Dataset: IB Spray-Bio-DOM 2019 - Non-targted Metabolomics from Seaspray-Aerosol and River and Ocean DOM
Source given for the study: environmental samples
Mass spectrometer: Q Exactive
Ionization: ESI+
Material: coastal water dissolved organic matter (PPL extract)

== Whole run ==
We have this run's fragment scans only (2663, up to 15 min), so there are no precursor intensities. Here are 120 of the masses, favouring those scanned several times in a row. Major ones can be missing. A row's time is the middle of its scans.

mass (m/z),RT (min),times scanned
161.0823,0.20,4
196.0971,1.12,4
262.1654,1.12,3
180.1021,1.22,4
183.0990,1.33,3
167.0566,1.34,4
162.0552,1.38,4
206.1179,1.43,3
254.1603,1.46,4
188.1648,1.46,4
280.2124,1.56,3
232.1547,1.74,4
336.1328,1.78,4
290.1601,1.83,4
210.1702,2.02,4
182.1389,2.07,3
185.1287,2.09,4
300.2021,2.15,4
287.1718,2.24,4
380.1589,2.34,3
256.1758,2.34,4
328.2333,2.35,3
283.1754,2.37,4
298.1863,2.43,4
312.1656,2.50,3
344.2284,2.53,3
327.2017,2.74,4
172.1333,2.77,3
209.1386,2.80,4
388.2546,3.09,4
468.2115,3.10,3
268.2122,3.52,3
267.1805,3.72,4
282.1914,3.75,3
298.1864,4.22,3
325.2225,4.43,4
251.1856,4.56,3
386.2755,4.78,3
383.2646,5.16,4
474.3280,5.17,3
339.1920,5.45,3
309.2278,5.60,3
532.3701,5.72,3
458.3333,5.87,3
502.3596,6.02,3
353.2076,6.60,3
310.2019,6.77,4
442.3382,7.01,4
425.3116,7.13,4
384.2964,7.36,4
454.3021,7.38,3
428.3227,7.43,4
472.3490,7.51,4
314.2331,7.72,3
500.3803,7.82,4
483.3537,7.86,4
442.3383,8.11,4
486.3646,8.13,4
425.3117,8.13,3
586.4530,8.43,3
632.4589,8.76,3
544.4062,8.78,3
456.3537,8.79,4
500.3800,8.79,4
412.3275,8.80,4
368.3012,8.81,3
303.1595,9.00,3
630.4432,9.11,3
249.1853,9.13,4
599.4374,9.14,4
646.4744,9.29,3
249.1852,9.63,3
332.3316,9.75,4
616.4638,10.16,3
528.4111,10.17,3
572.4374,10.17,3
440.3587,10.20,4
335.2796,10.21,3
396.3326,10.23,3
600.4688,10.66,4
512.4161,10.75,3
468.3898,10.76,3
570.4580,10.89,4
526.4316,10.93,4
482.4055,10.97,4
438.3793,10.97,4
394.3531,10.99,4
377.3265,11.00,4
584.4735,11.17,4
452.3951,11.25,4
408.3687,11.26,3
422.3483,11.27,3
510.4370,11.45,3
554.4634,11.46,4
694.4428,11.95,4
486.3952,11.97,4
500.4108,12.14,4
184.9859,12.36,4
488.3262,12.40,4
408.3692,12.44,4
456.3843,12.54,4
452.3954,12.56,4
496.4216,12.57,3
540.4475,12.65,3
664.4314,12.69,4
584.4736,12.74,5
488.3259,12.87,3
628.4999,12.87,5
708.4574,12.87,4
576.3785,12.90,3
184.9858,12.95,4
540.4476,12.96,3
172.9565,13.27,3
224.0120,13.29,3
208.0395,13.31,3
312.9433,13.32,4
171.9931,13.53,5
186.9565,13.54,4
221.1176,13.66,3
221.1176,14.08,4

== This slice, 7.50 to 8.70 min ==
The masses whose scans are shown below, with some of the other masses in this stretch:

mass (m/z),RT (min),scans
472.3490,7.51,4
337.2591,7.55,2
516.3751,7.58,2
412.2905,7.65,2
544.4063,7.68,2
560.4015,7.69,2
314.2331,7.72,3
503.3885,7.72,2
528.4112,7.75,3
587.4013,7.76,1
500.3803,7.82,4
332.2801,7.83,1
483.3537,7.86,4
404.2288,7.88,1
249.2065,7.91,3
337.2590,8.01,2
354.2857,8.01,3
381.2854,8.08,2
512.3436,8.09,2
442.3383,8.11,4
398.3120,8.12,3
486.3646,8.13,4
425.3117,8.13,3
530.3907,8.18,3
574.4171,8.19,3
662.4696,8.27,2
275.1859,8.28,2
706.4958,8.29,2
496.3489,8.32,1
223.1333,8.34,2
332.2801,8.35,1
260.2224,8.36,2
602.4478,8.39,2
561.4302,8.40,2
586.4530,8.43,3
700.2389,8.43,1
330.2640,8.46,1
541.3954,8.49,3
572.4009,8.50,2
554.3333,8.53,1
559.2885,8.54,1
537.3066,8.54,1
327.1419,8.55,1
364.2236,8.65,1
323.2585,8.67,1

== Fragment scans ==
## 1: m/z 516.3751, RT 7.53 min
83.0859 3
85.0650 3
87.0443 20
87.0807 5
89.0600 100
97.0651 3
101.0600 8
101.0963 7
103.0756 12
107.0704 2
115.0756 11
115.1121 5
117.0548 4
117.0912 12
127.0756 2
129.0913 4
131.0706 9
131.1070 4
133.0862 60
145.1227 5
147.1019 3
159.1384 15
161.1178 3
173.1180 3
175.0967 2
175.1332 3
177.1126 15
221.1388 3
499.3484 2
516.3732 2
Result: Ion C24H54NO10+, likely [M+NH4]+ of C24H50O10; structure open. Likely class: Organooxygen compounds.
Peak formulas, by exact mass: 516.3732: C24H54NO10+ precursor; 177.1126: C8H17O4+; 159.1384: C9H19O2+; 145.1227: C8H17O2+; 131.1070: C7H15O2+; 131.0706: C6H11O3+; 117.0912: C6H13O2+; 115.1121: C7H15O+; 115.0756: C6H11O2+; 103.0756: C5H11O2+; 101.0963: C6H13O+; 101.0600: C5H9O2+; 89.0600: C4H9O2+; 87.0807: C5H11O+; 87.0443: C4H7O2+

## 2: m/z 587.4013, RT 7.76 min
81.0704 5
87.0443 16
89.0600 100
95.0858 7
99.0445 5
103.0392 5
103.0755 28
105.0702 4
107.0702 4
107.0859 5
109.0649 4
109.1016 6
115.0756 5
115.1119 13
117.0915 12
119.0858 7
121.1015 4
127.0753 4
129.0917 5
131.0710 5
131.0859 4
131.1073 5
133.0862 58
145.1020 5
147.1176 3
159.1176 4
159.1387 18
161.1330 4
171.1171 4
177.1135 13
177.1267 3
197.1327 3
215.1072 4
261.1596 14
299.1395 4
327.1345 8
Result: Ion C28H59O12+, likely [M+H]+ of C28H58O12; structure open.
Peak formulas, by exact mass: 159.1387: C9H19O2+; 159.1176: C12H15+; 145.1020: C11H13+; 131.1073: C7H15O2+; 131.0859: C10H11+; 131.0710: C6H11O3+; 129.0917: C7H13O2+; 127.0753: C7H11O2+; 119.0858: C9H11+; 117.0915: C6H13O2+; 115.1119: C7H15O+; 115.0756: C6H11O2+; 109.1016: C8H13+; 107.0859: C8H11+; 107.0702: C4H11O3+; 105.0702: C8H9+; 103.0755: C5H11O2+; 103.0392: C4H7O3+; 99.0445: C5H7O2+; 95.0858: C7H11+; 89.0600: C4H9O2+; 87.0443: C4H7O2+; 81.0704: C6H9+

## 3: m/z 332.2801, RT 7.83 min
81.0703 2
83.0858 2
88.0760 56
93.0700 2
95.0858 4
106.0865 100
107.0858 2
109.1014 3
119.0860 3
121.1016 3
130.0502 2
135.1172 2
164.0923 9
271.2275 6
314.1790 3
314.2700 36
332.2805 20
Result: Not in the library, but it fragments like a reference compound (O=C(CCCCCCCCCO)N(CCO)CCO) offset by +56.0626 = +C4H8. 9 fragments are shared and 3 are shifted. So [M+H]+ of C18H37NO4. The link is tentative.
Peak formulas, by exact mass: 332.2805: C18H38NO4+ precursor; 314.2700: C18H36NO3+ (H2O lost); 271.2275: C16H31O3+ (C2H7NO lost); 135.1172: C10H15+; 107.0858: C8H11+; 106.0865: C4H12NO2+; 95.0858: C7H11+; 93.0700: C7H9+; 88.0760: C4H10NO+; 83.0858: C6H11+; 81.0703: C6H9+

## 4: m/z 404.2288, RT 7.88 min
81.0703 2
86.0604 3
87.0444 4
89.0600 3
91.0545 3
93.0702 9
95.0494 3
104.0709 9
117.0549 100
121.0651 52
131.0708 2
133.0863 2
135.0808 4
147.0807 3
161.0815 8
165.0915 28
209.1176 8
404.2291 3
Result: Composition C19H34NO8+; not identified further. Likely class: Phenol ethers.
Peak formulas, by exact mass: 404.2291: C19H34NO8+ precursor; 209.1176: C12H17O3+ (C7H17NO5 lost); 165.0915: C10H13O2+; 161.0815: C7H13O4+; 121.0651: C8H9O+; 117.0549: C5H9O3+; 93.0702: C7H9+; 87.0444: C4H7O2+

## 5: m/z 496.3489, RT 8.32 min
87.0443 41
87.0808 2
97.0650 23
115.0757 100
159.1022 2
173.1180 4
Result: Ion C24H50NO9+, likely [M+NH4]+ of C24H46O9; structure open.
Peak formulas, by exact mass: 115.0757: C6H11O2+; 97.0650: C6H9O+; 87.0443: C4H7O2+

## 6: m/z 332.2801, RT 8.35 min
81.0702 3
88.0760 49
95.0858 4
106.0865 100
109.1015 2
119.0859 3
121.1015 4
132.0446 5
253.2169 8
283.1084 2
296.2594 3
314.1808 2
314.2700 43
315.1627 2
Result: Ion C18H38NO4+, likely [M+H]+ of C18H37NO4; structure open.
Chance of each structure for C18H37NO4 [M+H]+: O=C(CCCCCCCCCCCCCO)N(CCO)CCO (in silico) (7%); CCCCCCC(O)CCCCCCC(=O)N(CCO)CCO (in silico) (3%); none of these (90%)
Peak formulas, by exact mass: 314.2700: C18H36NO3+ (H2O lost); 253.2169: C16H29O2+; 106.0865: C4H12NO2+; 88.0760: C4H10NO+

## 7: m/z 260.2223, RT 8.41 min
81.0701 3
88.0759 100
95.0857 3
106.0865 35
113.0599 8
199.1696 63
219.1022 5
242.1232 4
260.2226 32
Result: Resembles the [M+H]+ spectrum of Lauryl diethanolamide (CCCCCCCCCCCC(=O)N(CCO)CCO, m/z 288.2533); the precursor differs by -C2H4. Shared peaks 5, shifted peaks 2. Formula C14H29NO3, [M+H]+. The link is tentative.
Peak formulas, by exact mass: 260.2226: C14H30NO3+ precursor; 199.1696: C12H23O2+ (C2H7NO lost); 106.0865: C4H12NO2+ (C10H18O lost); 95.0857: C7H11+; 88.0759: C4H10NO+ (C10H20O2 lost); 81.0701: C6H9+

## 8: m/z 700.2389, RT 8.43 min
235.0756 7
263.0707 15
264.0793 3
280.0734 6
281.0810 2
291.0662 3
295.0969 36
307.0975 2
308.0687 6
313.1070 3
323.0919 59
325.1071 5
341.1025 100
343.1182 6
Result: Tentative formulas, best first: C38H38NO12+ 0.30. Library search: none.

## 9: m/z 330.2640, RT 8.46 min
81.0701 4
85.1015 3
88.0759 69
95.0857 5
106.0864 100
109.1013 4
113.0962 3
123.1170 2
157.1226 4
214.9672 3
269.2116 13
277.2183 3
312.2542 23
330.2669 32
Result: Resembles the [M+H]+ spectrum of a known compound (O=C(CCCCCCCCCO)N(CCO)CCO, m/z 276.2169); the precursor differs by +C4H6. (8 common, 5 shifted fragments) So [M+H]+ of C18H35NO4. Treat the relationship as a lead only.
Peak formulas, by exact mass: 330.2669: C18H36NO4+ precursor; 312.2542: C18H34NO3+ (H2O lost); 269.2116: C16H29O3+ (C2H7NO lost); 123.1170: C9H15+; 109.1013: C8H13+; 106.0864: C4H12NO2+; 95.0857: C7H11+; 88.0759: C4H10NO+; 81.0701: C6H9+

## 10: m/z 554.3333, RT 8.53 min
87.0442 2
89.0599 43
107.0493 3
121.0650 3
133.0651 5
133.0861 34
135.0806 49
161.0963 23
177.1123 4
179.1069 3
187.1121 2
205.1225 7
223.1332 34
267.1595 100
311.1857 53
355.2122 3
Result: Ion C29H48NO9+, likely [M+NH4]+ of C29H44O9; structure open.
Chance of each structure for C29H44O9 [M+NH4]+: CC(C)(c1ccc(OCCOCCOCCO)cc1)c1ccc(OCCOCCOCCOCCO)cc1 (in silico) (16%); CC(C)(c1ccc(OCCOCCOCCO)cc1)c1ccc(OCCOCCOCCO)c(CCO)c1 (6%); none of these (78%)
Peak formulas, by exact mass: 311.1857: C17H27O5+; 267.1595: C15H23O4+; 223.1332: C13H19O3+; 205.1225: C13H17O2+; 177.1123: C8H17O4+; 161.0963: C11H13O+; 135.0806: C9H11O+; 133.0651: C9H9O+; 89.0599: C4H9O2+

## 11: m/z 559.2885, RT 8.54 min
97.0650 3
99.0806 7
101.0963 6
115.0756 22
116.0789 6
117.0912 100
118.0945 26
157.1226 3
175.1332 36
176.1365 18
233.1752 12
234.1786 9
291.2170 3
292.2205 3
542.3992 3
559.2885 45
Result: Elutes with scan 10, and the two masses fit one molecule, C29H44O9, as [M+NH4]+ there and [M+Na]+ here. That would make the ion C29H44NaO9+.
Peak formulas, by exact mass: 559.2885: C29H44NaO9+ precursor; 233.1752: C12H25O4+; 175.1332: C9H19O3+; 117.0912: C6H13O2+; 115.0756: C6H11O2+; 101.0963: C6H13O+; 99.0806: C6H11O+

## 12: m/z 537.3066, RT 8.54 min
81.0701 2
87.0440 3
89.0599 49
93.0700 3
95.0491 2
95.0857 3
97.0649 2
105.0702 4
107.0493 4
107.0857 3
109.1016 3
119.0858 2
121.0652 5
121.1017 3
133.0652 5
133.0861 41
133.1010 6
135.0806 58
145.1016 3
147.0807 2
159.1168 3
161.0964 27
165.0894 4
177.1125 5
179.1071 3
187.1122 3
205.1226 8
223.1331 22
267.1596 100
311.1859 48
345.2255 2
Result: Elutes with scan 10, and together they fit one molecule, C29H44O9, as [M+NH4]+ there and [M+H]+ here. That would make the ion C29H45O9+.
Chance of each structure for C29H44O9 [M+H]+: CC(C)(c1ccc(OCCOCCOCCO)cc1)c1ccc(OCCOCCOCCOCCO)cc1 (in silico) (19%); CC(C)(c1ccc(OCCOCCOCCO)cc1)c1ccc(OCCOCCOCCO)c(CCO)c1 (7%); none of these (74%)
Peak formulas, by exact mass: 311.1859: C17H27O5+; 267.1596: C15H23O4+; 223.1331: C13H19O3+; 205.1226: C13H17O2+; 177.1125: C8H17O4+; 161.0964: C11H13O+; 135.0806: C9H11O+; 133.0652: C9H9O+; 121.0652: C8H9O+; 105.0702: C8H9+; 89.0599: C4H9O2+

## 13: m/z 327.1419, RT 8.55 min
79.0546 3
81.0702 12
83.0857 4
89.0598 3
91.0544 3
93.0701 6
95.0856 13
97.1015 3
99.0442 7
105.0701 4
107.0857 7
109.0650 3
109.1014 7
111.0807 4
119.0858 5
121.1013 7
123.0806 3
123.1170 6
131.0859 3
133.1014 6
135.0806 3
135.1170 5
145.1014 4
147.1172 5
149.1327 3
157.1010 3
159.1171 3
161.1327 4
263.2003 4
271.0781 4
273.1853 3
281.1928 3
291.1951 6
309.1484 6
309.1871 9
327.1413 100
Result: Ion C14H24NaO7+, likely [M+Na]+ of C14H24O7; structure open. Another ion of the same compound would help confirm this.
Peak formulas, by exact mass: 327.1413: C14H24NaO7+ precursor; 161.1327: C12H17+; 159.1171: C12H15+; 157.1010: C12H13+; 149.1327: C11H17+ (C3H7NaO7 lost); 147.1172: C11H15+; 145.1014: C11H13+; 135.1170: C10H15+ (C4H9NaO7 lost); 135.0806: C9H11O+; 131.0859: C10H11+; 123.1170: C9H15+; 123.0806: C8H11O+; 121.1013: C9H13+; 119.0858: C9H11+; 111.0807: C7H11O+; 109.1014: C8H13+; 109.0650: C7H9O+; 107.0857: C8H11+; 105.0701: C8H9+; 99.0442: C5H7O2+; 97.1015: C7H13+; 95.0856: C7H11+; 93.0701: C7H9+; 91.0544: C7H7+; 89.0598: C4H9O2+; 83.0857: C6H11+; 81.0702: C6H9+; 79.0546: C6H7+

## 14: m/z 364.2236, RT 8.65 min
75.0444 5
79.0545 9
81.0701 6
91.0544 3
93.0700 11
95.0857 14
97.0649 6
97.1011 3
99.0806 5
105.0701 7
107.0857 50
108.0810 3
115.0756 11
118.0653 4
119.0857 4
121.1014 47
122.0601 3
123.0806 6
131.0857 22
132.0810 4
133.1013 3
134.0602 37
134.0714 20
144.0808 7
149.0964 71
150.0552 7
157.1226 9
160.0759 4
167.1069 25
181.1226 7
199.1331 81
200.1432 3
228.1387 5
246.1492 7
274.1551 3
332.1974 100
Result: Ion C19H30N3O4+, likely [M+H]+ of C19H29N3O4; structure open.
Peak formulas, by exact mass: 332.1974: C18H26N3O3+ (CH4O lost); 246.1492: C15H20NO2+ (C4H10N2O2 lost); 228.1387: C15H18NO+ (C4H12N2O3 lost); 199.1331: C11H19O3+ (C8H11N3O lost); 181.1226: C11H17O2+ (C8H13N3O2 lost); 167.1069: C10H15O2+ (C9H15N3O2 lost); 157.1226: C9H17O2+; 150.0552: C8H8NO2+; 149.0964: C10H13O+; 144.0808: C10H10N+; 134.0714: C7H8N3+; 134.0602: C8H8NO+; 131.0857: C10H11+; 123.0806: C8H11O+; 121.1014: C9H13+; 119.0857: C9H11+; 118.0653: C8H8N+; 115.0756: C6H11O2+; 107.0857: C8H11+; 105.0701: C8H9+; 99.0806: C6H11O+; 97.0649: C6H9O+; 95.0857: C7H11+; 93.0700: C7H9+; 81.0701: C6H9+; 79.0545: C6H7+; 75.0444: C3H7O2+

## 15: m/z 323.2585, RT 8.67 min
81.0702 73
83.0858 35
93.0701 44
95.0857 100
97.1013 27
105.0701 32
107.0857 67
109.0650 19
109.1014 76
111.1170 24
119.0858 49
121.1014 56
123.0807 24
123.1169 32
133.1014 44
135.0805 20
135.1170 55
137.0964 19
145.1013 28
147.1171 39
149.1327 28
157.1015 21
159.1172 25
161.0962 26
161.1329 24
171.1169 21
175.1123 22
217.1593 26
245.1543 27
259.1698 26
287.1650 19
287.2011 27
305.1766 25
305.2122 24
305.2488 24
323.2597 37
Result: Ion C20H35O3+, likely [M+H]+ of C20H34O3; structure open.
Peak formulas, by exact mass: 323.2597: C20H35O3+ precursor; 305.2488: C20H33O2+ (H2O lost); 175.1123: C12H15O+; 171.1169: C13H15+; 161.1329: C12H17+ (C8H18O3 lost); 161.0962: C11H13O+; 159.1172: C12H15+; 157.1015: C12H13+; 149.1327: C11H17+ (C9H18O3 lost); 147.1171: C11H15+ (C9H20O3 lost); 145.1013: C11H13+; 137.0964: C9H13O+ (C11H22O2 lost); 135.1170: C10H15+ (C10H20O3 lost); 135.0805: C9H11O+ (C11H24O2 lost); 123.1169: C9H15+; 123.0807: C8H11O+; 121.1014: C9H13+; 119.0858: C9H11+; 111.1170: C8H15+; 109.1014: C8H13+; 109.0650: C7H9O+; 107.0857: C8H11+; 105.0701: C8H9+; 97.1013: C7H13+; 95.0857: C7H11+; 93.0701: C7H9+; 83.0858: C6H11+; 81.0702: C6H9+

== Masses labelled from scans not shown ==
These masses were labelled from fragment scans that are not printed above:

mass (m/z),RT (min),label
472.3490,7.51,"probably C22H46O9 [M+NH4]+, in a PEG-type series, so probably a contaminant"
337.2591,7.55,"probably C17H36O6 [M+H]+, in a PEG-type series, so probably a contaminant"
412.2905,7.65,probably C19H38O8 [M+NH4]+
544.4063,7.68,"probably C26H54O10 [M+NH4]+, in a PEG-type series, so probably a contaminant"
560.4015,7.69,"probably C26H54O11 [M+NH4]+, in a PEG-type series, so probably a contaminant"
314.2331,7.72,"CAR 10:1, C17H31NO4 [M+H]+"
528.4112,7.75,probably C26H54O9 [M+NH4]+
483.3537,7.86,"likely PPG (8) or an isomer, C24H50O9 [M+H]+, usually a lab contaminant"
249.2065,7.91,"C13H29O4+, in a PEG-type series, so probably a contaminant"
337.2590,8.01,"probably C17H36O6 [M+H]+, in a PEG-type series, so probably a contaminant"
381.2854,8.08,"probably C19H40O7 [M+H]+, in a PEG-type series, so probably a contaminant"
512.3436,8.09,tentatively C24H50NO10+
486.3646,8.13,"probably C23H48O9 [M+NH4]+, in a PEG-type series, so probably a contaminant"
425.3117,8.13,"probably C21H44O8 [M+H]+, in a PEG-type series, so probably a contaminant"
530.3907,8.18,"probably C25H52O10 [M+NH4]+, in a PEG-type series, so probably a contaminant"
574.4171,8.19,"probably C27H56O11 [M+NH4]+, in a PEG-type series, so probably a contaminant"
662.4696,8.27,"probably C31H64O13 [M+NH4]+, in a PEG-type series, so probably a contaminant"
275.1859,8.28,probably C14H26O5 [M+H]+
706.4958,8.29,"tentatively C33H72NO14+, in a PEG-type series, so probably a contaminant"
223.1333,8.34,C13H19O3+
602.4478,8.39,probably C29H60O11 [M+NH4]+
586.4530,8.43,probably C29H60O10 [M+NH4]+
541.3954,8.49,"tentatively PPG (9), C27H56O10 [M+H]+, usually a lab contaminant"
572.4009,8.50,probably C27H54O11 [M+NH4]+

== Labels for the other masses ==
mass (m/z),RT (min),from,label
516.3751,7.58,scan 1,"probably C24H50O10 [M+NH4]+, in a PEG-type series, so probably a contaminant"
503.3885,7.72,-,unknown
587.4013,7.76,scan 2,"probably C28H58O12 [M+H]+, in a PEG-type series, so probably a contaminant"
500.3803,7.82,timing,"probably [M+NH4]+ of the molecule that gives 483.3537 (likely PPG (8) or an isomer), usually a lab contaminant"
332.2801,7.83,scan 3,probably C18H37NO4 [M+H]+
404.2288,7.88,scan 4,"C19H34NO8+, in a PEG-type series, so probably a contaminant"
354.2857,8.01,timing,"probably [M+NH4]+ of the molecule that gives 337.2590 (C17H36O6), in a PEG-type series, so probably a contaminant"
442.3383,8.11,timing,"probably [M+NH4]+ of the molecule that gives 425.3117 (C21H44O8), in a PEG-type series, so probably a contaminant"
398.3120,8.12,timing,"probably [M+NH4]+ of the molecule that gives 381.2854 (C19H40O7), in a PEG-type series, so probably a contaminant"
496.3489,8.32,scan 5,probably C24H46O9 [M+NH4]+
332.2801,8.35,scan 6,probably C18H37NO4 [M+H]+
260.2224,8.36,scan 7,probably C14H29NO3 [M+H]+
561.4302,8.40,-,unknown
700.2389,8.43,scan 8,unknown
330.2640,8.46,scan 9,probably C18H35NO4 [M+H]+
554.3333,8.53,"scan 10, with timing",probably [M+NH4]+ of the molecule that gives 537.3066 (C29H44O9)
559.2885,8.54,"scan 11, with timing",probably [M+Na]+ of the molecule that gives 537.3066 (C29H44O9)
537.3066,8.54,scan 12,probably C29H44O9 [M+H]+
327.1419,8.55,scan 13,probably C14H24O7 [M+Na]+
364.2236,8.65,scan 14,probably C19H29N3O4 [M+H]+
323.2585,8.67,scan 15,probably C20H34O3 [M+H]+

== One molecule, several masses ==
- At 7.86 min, 2 masses probably come from one molecule, likely PPG (8) or an isomer (C24H50O9), usually a lab contaminant: 483.3537 [M+H]+ and 500.3803 [M+NH4]+.
- At 8.01 min, 2 masses probably come from one molecule, C17H36O6, in a PEG-type series, so probably a contaminant: 337.2590 [M+H]+ and 354.2857 [M+NH4]+.
- At 8.08 min, 2 masses probably come from one molecule, C19H40O7, in a PEG-type series, so probably a contaminant: 381.2854 [M+H]+ and 398.3120 [M+NH4]+.
- At 8.13 min, 2 masses probably come from one molecule, C21H44O8, in a PEG-type series, so probably a contaminant: 425.3117 [M+H]+ and 442.3383 [M+NH4]+.
- At 8.54 min, 3 masses probably come from one molecule, C29H44O9: 537.3066 [M+H]+, 559.2885 [M+Na]+ and 554.3333 [M+NH4]+.